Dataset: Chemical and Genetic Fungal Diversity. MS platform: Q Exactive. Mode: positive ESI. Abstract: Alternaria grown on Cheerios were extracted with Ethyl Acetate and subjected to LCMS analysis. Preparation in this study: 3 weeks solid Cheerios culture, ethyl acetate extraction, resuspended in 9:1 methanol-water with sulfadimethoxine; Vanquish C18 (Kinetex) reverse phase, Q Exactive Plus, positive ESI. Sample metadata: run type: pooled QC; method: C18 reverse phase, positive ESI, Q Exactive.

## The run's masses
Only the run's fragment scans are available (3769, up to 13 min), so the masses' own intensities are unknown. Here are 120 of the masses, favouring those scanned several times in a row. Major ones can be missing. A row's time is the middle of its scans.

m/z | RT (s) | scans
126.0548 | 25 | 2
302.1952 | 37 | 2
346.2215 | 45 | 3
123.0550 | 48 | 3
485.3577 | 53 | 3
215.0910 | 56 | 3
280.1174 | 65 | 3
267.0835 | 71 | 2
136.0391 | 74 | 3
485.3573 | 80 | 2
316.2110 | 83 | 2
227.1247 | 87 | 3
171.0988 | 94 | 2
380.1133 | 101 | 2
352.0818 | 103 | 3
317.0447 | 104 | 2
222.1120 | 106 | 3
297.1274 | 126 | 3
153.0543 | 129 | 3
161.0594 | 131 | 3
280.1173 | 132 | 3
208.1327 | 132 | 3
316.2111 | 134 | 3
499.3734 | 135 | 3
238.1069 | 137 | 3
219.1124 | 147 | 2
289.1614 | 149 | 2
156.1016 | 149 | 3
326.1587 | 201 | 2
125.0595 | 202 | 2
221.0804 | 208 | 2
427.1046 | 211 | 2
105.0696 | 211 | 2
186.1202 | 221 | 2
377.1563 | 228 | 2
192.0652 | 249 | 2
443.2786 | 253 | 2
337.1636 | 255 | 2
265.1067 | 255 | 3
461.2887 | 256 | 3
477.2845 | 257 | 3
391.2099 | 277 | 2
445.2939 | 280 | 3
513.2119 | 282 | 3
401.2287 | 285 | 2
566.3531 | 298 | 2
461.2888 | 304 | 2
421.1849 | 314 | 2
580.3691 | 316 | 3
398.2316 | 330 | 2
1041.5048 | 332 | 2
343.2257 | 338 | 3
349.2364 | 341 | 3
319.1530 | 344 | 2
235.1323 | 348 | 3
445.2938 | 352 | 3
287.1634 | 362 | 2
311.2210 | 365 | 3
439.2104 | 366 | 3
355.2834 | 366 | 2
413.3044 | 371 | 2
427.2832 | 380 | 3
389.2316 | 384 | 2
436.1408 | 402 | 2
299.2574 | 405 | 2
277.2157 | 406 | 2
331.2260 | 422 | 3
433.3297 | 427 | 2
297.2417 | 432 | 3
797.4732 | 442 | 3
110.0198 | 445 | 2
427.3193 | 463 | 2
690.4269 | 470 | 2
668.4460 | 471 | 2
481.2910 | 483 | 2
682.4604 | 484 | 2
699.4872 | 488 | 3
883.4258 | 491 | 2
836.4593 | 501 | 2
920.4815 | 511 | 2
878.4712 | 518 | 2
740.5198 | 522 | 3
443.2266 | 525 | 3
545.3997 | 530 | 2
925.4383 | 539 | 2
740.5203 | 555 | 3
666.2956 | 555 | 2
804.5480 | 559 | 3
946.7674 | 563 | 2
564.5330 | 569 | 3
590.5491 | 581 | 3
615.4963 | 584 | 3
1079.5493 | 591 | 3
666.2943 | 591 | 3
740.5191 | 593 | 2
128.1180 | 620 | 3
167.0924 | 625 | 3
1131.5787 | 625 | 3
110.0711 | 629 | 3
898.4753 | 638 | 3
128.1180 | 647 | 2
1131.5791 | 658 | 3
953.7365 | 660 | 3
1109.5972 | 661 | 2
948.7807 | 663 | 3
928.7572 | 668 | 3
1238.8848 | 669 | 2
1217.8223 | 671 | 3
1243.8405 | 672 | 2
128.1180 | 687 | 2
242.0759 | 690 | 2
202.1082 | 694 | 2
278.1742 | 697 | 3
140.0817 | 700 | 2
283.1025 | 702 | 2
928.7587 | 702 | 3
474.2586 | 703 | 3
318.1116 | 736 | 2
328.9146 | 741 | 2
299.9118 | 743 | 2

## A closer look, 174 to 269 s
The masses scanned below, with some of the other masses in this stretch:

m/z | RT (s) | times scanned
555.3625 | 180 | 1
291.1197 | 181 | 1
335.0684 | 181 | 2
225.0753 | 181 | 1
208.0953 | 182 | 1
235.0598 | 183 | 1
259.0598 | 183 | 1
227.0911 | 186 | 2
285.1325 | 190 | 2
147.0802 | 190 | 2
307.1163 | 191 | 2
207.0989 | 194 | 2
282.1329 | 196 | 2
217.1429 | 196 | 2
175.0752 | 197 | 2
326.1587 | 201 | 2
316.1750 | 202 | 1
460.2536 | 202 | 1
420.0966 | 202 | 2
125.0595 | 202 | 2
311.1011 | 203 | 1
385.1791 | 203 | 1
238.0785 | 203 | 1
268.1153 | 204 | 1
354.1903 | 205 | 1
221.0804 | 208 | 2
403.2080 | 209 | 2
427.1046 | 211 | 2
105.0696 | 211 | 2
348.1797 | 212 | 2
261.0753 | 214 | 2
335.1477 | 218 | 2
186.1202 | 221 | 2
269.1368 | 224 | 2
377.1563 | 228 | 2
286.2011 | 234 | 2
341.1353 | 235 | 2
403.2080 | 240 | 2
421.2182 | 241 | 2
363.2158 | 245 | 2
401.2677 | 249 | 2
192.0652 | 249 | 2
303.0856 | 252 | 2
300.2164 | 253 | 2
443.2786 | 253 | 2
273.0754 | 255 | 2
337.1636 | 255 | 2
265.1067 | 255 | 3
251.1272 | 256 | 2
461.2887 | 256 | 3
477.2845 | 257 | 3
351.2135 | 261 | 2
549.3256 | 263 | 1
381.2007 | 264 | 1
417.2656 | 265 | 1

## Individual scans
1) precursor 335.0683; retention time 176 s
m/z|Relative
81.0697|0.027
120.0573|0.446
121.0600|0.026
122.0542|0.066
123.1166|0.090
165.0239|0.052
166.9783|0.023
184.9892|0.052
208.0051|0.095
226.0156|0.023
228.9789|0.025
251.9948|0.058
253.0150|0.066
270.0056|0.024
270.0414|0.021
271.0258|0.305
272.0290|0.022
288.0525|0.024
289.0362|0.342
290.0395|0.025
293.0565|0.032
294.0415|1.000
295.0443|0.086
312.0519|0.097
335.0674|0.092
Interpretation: Probably not a sample metabolite as such: iron adduct ion, FeC14H19N2O4+.

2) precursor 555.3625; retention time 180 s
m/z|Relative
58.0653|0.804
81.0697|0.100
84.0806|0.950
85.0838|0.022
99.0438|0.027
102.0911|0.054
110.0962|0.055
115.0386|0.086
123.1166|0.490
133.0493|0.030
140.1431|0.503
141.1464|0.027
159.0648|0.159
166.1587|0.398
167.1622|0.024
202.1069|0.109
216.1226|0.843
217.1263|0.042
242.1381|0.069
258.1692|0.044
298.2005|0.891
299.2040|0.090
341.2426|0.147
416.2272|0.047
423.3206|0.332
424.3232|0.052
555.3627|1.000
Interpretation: Likely formula C29H50N2O8 ([M+H]+, ion C29H51N2O8+).
Peak formulas, by exact mass:
  555.3627: C29H51N2O8+ precursor
  423.3206: C24H43N2O4+
  416.2272: C20H34NO8+
  341.2426: C18H33N2O4+
  298.2005: C16H28NO4+
  258.1692: C13H24NO4+
  242.1381: C12H20NO4+
  216.1226: C10H18NO4+
  202.1069: C9H16NO4+
  166.1587: C11H20N+
  159.0648: C7H11O4+
  140.1431: C9H18N+
  123.1166: C9H15+
  115.0386: C5H7O3+
  110.0962: C7H12N+
  102.0911: C5H12NO+
  84.0806: C5H10N+
  81.0697: C6H9+
  58.0653: C3H8N+

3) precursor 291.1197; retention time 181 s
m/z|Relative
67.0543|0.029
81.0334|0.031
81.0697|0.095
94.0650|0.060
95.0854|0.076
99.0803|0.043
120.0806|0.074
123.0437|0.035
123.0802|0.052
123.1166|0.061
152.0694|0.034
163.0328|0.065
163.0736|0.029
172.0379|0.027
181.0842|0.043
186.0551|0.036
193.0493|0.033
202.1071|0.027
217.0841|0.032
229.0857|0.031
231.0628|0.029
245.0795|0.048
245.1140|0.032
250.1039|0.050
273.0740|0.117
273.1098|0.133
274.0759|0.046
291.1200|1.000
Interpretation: Precursor loses H2O to 273.1098, CH2O2 to 245.1140. Fragments with one fitting formula: 123.1166 C9H15+, 123.0802 C8H11O+, 123.0437 C7H7O2+, 120.0806 C8H10N+, 99.0803 C6H11O+, 95.0854 C7H11+, 94.0650 C6H8N+, 81.0697 C6H9+, 81.0334 C5H5O+, 67.0543 C5H7+. Formula: undetermined. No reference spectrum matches.

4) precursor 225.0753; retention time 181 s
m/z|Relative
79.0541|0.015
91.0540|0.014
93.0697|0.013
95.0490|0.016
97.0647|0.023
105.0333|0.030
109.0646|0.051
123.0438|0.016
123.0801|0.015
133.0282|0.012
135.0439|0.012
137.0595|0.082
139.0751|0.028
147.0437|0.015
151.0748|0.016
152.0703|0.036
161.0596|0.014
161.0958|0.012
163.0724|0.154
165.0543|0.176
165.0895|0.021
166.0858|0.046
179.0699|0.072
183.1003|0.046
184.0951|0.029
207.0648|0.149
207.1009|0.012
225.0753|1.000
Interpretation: Likely formula C11H12O5 ([M+H]+, ion C11H13O5+).
Peak formulas, by exact mass:
  225.0753: C11H13O5+ precursor
  207.0648: C11H11O4+
  179.0699: C10H11O3+
  165.0543: C9H9O3+
  161.0596: C10H9O2+
  151.0748: C9H11O2+
  147.0437: C9H7O2+
  139.0751: C8H11O2+
  137.0595: C8H9O2+
  135.0439: C8H7O2+
  133.0282: C8H5O2+
  123.0801: C8H11O+
  123.0438: C7H7O2+
  109.0646: C7H9O+
  105.0333: C7H5O+
  97.0647: C6H9O+
  95.0490: C6H7O+
  93.0697: C7H9+
  91.0540: C7H7+
  79.0541: C6H7+

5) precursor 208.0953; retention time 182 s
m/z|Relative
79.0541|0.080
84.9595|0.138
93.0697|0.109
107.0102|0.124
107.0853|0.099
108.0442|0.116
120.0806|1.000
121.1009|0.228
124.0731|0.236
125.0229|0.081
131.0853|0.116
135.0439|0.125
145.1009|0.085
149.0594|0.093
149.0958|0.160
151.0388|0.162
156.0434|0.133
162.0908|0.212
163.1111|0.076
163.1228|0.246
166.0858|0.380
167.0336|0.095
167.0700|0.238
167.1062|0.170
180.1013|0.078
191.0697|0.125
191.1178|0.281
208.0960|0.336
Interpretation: Tentative composition C11H14NO3+. This scan alone may not settle the call.
Peak formulas, by exact mass:
  208.0960: C11H14NO3+ precursor
  191.0697: C11H11O3+
  180.1013: C10H14NO2+
  167.0700: C9H11O3+
  166.0858: C9H12NO2+
  162.0908: C10H12NO+
  156.0434: C10H6NO+
  151.0388: C8H7O3+
  149.0958: C10H13O+
  149.0594: C9H9O2+
  135.0439: C8H7O2+
  131.0853: C10H11+
  125.0229: C6H5O3+
  121.1009: C9H13+
  120.0806: C8H10N+
  108.0442: C6H6NO+
  107.0853: C8H11+
  93.0697: C7H9+
  79.0541: C6H7+
Candidates for C11H13NO3 [M+H]+, with the chance of each:
  0.16 N-acetylphenylalanine, CC(=O)NC(Cc1ccccc1)C(=O)O
  0.84 other

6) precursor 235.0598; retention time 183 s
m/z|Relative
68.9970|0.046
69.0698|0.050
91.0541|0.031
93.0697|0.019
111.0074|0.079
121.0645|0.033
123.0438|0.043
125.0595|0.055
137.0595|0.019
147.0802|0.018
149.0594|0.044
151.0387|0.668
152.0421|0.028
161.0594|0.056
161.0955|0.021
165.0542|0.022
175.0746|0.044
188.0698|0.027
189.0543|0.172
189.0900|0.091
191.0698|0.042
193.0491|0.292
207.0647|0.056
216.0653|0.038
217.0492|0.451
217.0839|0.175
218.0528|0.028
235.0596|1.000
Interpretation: Likely formula C12H10O5 ([M+H]+, ion C12H11O5+).
Peak formulas, by exact mass:
  235.0596: C12H11O5+ precursor
  217.0492: C12H9O4+
  207.0647: C11H11O4+
  193.0491: C10H9O4+
  191.0698: C11H11O3+
  189.0543: C11H9O3+
  161.0594: C10H9O2+
  151.0387: C8H7O3+
  149.0594: C9H9O2+
  123.0438: C7H7O2+
  121.0645: C8H9O+
  111.0074: C5H3O3+
  91.0541: C7H7+
  68.9970: C3HO2+
Candidates for C12H10O5 [M+H]+, with the chance of each:
  0.37 6-(2,4-dihydroxy-6-methylphenyl)-4-hydroxypyran-2-one, Cc1cc(O)cc(O)c1-c1cc(O)cc(=O)o1
  0.12 3-acetyl-4,7-dihydroxy-5-methylchromen-2-one, CC(=O)c1c(O)c2c(C)cc(O)cc2oc1=O
  0.03 6-[(3,5-dihydroxyphenyl)methyl]-4-hydroxypyran-2-one, O=c1cc(O)cc(Cc2cc(O)cc(O)c2)o1
  0.48 other

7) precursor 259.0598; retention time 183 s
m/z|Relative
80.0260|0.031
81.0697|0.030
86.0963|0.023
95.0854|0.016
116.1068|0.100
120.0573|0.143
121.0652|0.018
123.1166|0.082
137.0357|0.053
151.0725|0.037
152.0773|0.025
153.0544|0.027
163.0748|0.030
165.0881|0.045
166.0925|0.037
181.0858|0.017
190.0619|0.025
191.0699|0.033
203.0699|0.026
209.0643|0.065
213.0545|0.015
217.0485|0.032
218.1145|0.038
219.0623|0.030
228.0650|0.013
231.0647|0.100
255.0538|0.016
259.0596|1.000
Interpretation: Precursor loses CO to 231.0647, C2H2O to 217.0485, CH2O2 to 213.0545. Fragments with one fitting formula: 153.0544 C8H9O3+, 121.0652 C8H9O+. Formula: undetermined. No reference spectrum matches.

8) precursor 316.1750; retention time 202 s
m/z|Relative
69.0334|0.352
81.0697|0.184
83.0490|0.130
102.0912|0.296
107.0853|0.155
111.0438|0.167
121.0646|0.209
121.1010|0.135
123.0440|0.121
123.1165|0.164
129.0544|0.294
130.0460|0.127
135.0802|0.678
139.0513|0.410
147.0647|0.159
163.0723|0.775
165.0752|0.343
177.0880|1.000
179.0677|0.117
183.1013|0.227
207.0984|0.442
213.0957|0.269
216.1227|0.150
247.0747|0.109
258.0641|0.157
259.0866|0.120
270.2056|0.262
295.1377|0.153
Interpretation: Tentative composition C15H26NO6+. This scan alone may not settle the call.

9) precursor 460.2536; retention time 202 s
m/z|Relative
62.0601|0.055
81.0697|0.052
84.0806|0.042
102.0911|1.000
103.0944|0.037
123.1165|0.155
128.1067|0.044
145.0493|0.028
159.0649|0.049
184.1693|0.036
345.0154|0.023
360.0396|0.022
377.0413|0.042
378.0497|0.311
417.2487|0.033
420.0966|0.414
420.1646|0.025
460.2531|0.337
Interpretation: Likely formula C22H37NO9 ([M+H]+, ion C22H38NO9+). This scan alone may not settle the call.
Peak formulas, by exact mass:
  460.2531: C22H38NO9+ precursor
  159.0649: C7H11O4+
  128.1067: C7H14NO+
  123.1165: C9H15+
  102.0911: C5H12NO+
  84.0806: C5H10N+
  81.0697: C6H9+
  62.0601: C2H8NO+
Candidates for C22H37NO9 [M+H]+, with the chance of each:
  0.13 COC(=O)CCC(=O)OCCOC(=O)CCC(=O)OCCN1C(C)(C)CC(O)CC1(C)C (in silico)
  0.87 other

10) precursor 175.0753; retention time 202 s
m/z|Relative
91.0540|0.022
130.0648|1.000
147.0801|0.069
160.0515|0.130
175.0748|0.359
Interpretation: The ion is C11H11O2+. Much of the strong signal is not assigned to this ion.

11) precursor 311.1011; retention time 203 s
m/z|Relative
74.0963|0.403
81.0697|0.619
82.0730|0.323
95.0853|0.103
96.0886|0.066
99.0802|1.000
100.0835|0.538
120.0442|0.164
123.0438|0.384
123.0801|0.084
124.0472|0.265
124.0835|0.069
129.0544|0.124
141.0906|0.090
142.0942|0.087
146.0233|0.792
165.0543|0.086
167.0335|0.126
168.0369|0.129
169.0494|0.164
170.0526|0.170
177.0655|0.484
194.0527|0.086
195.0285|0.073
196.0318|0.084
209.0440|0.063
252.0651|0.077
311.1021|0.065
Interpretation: Tentative composition C17H15N2O4+. This scan alone may not settle the call.

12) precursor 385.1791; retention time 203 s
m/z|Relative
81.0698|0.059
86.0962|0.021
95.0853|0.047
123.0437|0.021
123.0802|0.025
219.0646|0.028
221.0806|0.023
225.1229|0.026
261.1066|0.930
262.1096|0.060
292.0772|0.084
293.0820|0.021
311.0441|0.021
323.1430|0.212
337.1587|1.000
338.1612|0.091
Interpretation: Tentative composition C13H26N6NaO6+.
Peak formulas, by exact mass:
  337.1587: C12H22N6NaO4+
  323.1430: C11H20N6NaO4+
  95.0853: C7H11+
  81.0698: C6H9+
Candidates for C13H26N6O6 [M+Na]+, with the chance of each:
  0.32 COCN(COC)c1nc(N(CO)CO)nc(N(COC)COC)n1
  0.12 COCN(CO)c1nc(N(CO)COC)nc(N(COC)COC)n1
  0.56 other

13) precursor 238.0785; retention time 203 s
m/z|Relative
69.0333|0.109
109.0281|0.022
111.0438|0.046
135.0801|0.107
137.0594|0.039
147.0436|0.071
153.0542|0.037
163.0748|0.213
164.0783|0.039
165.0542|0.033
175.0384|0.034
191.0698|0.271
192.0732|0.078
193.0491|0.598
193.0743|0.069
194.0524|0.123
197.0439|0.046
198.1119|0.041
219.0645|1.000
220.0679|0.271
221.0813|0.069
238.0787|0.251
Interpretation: Tentatively Radicinin, CC=Cc1cc2c(c(=O)o1)C(=O)C(O)C(C)O2 (C12H12O5, [M+H]+). What was isolated is the M+1 isotope of that ion.

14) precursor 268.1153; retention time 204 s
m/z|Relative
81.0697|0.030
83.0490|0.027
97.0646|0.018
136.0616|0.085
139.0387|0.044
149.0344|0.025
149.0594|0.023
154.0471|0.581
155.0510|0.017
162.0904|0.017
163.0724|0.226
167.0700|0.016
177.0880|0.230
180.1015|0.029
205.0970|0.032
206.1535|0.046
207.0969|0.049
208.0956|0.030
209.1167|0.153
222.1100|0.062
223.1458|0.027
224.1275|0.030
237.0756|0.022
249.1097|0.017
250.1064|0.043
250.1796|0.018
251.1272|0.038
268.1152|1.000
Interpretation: Precursor loses CH2O2 to 222.1100. Fragments with one fitting formula: 136.0616 C5H6N5+, 81.0697 C6H9+. Formula candidates: C11H19NNaO5+ 0.23. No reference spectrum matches.

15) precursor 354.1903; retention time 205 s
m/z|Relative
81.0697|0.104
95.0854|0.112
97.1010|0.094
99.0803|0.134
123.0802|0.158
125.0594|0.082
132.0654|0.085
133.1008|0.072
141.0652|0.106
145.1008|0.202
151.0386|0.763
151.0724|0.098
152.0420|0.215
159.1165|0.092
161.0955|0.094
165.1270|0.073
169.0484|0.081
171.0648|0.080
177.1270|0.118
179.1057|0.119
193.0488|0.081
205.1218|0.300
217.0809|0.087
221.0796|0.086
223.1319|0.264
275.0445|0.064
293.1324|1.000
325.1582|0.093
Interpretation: Tentative composition C18H28NO6+.
Peak formulas, by exact mass:
  223.1319: C13H19O3+
  221.0796: C12H13O4+
  205.1218: C13H17O2+
  193.0488: C10H9O4+
  179.1057: C11H15O2+
  177.1270: C12H17O+
  171.0648: C8H11O4+
  169.0484: C8H9O4+
  165.1270: C11H17O+
  161.0955: C11H13O+
  159.1165: C12H15+
  151.0386: C8H7O3+
  145.1008: C11H13+
  133.1008: C10H13+
  132.0654: C5H10NO3+
  125.0594: C7H9O2+
  123.0802: C8H11O+
  99.0803: C6H11O+
  97.1010: C7H13+
  95.0854: C7H11+
  81.0697: C6H9+

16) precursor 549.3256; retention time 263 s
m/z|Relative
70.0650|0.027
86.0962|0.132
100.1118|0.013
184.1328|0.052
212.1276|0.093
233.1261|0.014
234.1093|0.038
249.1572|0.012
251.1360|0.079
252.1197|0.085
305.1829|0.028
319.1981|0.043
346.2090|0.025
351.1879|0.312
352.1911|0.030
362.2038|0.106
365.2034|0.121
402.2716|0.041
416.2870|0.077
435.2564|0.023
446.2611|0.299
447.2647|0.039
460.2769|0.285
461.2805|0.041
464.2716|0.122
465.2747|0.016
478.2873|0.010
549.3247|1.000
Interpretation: Tentative composition C26H46N4NaO7+.
Peak formulas, by exact mass:
  549.3247: C26H46N4NaO7+ precursor
  464.2716: C22H39N3NaO6+
  460.2769: C23H39N3NaO5+
  446.2611: C22H37N3NaO5+
  435.2564: C20H36N4NaO5+
  416.2870: C22H39N3NaO3+
  402.2716: C21H37N3NaO3+
  362.2038: C17H29N3NaO4+
  346.2090: C17H29N3NaO3+
  305.1829: C15H26N2NaO3+
  252.1197: C11H19NNaO4+
  251.1360: C11H20N2NaO3+
  234.1093: C11H17NNaO3+
  233.1261: C11H18N2NaO2+
  212.1276: C11H18NO3+
  184.1328: C10H18NO2+
  100.1118: C6H14N+
  86.0962: C5H12N+
  70.0650: C4H8N+

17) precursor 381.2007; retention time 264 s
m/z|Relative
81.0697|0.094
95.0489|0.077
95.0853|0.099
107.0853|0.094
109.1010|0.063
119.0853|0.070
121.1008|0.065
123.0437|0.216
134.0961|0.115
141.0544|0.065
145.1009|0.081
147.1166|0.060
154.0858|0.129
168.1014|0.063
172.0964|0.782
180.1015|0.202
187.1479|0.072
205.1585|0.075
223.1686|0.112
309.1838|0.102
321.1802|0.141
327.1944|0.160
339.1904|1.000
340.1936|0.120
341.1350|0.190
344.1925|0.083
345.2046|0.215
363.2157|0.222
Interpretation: Tentative composition C19H29N2O6+. This scan alone may not settle the call.
Peak formulas, by exact mass:
  339.1904: C17H27N2O5+
  321.1802: C17H25N2O4+
  223.1686: C14H23O2+
  205.1585: C14H21O+
  187.1479: C14H19+
  180.1015: C10H14NO2+
  172.0964: C8H14NO3+
  168.1014: C9H14NO2+
  154.0858: C8H12NO2+
  147.1166: C11H15+
  145.1009: C11H13+
  141.0544: C7H9O3+
  134.0961: C9H12N+
  123.0437: C7H7O2+
  121.1008: C9H13+
  119.0853: C9H11+
  109.1010: C8H13+
  107.0853: C8H11+
  95.0853: C7H11+
  95.0489: C6H7O+
  81.0697: C6H9+

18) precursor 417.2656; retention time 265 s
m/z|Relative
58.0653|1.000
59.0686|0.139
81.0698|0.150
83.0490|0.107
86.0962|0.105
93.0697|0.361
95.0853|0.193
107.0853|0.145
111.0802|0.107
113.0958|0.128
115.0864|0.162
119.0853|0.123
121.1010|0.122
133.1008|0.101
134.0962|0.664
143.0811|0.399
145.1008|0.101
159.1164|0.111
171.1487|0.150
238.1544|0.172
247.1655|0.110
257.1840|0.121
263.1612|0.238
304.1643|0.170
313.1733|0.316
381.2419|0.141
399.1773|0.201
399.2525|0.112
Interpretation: Fragments with one fitting formula: 171.1487 C9H19N2O+, 159.1164 C12H15+, 145.1008 C11H13+, 143.0811 C6H11N2O2+, 134.0962 C9H12N+, 133.1008 C10H13+, 121.1010 C9H13+, 119.0853 C9H11+, 115.0864 C5H11N2O+, 113.0958 C7H13O+, 111.0802 C7H11O+, 107.0853 C8H11+, 95.0853 C7H11+, 93.0697 C7H9+, 86.0962 C5H12N+, 83.0490 C5H7O+, 81.0698 C6H9+, 58.0653 C3H8N+. Formula: undetermined. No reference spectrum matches.

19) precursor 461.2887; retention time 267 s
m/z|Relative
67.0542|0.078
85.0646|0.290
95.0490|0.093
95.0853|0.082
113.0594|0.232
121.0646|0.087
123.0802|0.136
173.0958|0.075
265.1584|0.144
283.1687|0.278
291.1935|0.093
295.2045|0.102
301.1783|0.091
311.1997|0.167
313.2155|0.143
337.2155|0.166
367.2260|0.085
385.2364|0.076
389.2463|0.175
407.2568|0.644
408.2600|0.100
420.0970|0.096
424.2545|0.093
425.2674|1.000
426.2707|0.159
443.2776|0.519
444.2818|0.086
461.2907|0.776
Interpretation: Likely formula C27H40O6 ([M+H]+, ion C27H41O6+).
Peak formulas, by exact mass:
  461.2907: C27H41O6+ precursor
  443.2776: C27H39O5+
  425.2674: C27H37O4+
  407.2568: C27H35O3+
  389.2463: C27H33O2+
  385.2364: C24H33O4+
  367.2260: C24H31O3+
  313.2155: C21H29O2+
  311.1997: C21H27O2+
  301.1783: C19H25O3+
  295.2045: C21H27O+
  283.1687: C19H23O2+
  173.0958: C12H13O+
  123.0802: C8H11O+
  121.0646: C8H9O+
  113.0594: C6H9O2+
  95.0853: C7H11+
  95.0490: C6H7O+
  85.0646: C5H9O+
  67.0542: C5H7+

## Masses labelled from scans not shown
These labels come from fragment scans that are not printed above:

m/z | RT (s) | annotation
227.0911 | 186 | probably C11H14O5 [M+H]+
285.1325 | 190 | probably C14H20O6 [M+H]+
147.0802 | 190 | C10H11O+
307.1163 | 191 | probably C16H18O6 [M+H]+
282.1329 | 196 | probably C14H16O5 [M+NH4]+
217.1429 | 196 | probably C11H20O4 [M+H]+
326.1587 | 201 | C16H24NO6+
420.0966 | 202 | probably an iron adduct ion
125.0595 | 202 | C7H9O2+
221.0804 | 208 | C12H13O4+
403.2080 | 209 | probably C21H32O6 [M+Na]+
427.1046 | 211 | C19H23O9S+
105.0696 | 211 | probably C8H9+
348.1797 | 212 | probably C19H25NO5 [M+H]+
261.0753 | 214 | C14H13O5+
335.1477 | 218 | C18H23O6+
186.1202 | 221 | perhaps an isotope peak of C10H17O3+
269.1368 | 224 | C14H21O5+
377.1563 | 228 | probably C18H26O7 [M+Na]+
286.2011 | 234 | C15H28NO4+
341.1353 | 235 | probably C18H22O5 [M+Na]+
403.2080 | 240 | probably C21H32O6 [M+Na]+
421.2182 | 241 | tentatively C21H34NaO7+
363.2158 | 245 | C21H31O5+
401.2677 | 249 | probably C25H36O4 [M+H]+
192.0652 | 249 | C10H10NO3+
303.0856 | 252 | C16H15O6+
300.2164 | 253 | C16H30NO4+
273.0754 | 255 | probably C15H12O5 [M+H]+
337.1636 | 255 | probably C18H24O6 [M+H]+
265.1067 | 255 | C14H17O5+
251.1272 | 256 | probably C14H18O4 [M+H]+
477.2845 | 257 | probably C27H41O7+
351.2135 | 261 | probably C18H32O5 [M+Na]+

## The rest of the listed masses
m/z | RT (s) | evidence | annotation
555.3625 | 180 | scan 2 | probably C29H50N2O8 [M+H]+
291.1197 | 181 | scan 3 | unlabelled
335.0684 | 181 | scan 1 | probably an iron adduct ion
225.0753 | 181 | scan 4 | probably C11H12O5 [M+H]+
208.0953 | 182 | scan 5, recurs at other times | tentatively C11H14NO3+ (perhaps background, or a peak's tail)
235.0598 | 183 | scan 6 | probably C12H10O5 [M+H]+
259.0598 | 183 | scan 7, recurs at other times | unlabelled (perhaps background, or a peak's tail)
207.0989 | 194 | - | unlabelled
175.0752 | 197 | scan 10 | probably C11H11O2+ (the spectrum may be mixed)
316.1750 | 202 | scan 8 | tentatively C15H26NO6+
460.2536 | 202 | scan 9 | probably C22H37NO9 [M+H]+
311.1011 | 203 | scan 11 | tentatively C17H15N2O4+
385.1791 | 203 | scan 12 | tentatively C13H26N6NaO6+
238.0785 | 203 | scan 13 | perhaps an isotope peak of C12H13O5+
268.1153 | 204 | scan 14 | unlabelled
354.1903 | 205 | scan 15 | tentatively C18H28NO6+
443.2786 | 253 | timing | probably [M+H-H2O]+ of the molecule that gives 461.2887 (C27H40O6)
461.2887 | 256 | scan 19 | probably C27H40O6 [M+H]+
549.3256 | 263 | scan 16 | tentatively C26H46N4NaO7+
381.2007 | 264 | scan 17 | tentatively C19H29N2O6+
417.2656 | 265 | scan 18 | unlabelled

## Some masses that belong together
- At 256 s, 2 masses probably come from one molecule, C27H40O6: 461.2887 [M+H]+ and 443.2786 [M+H-H2O]+.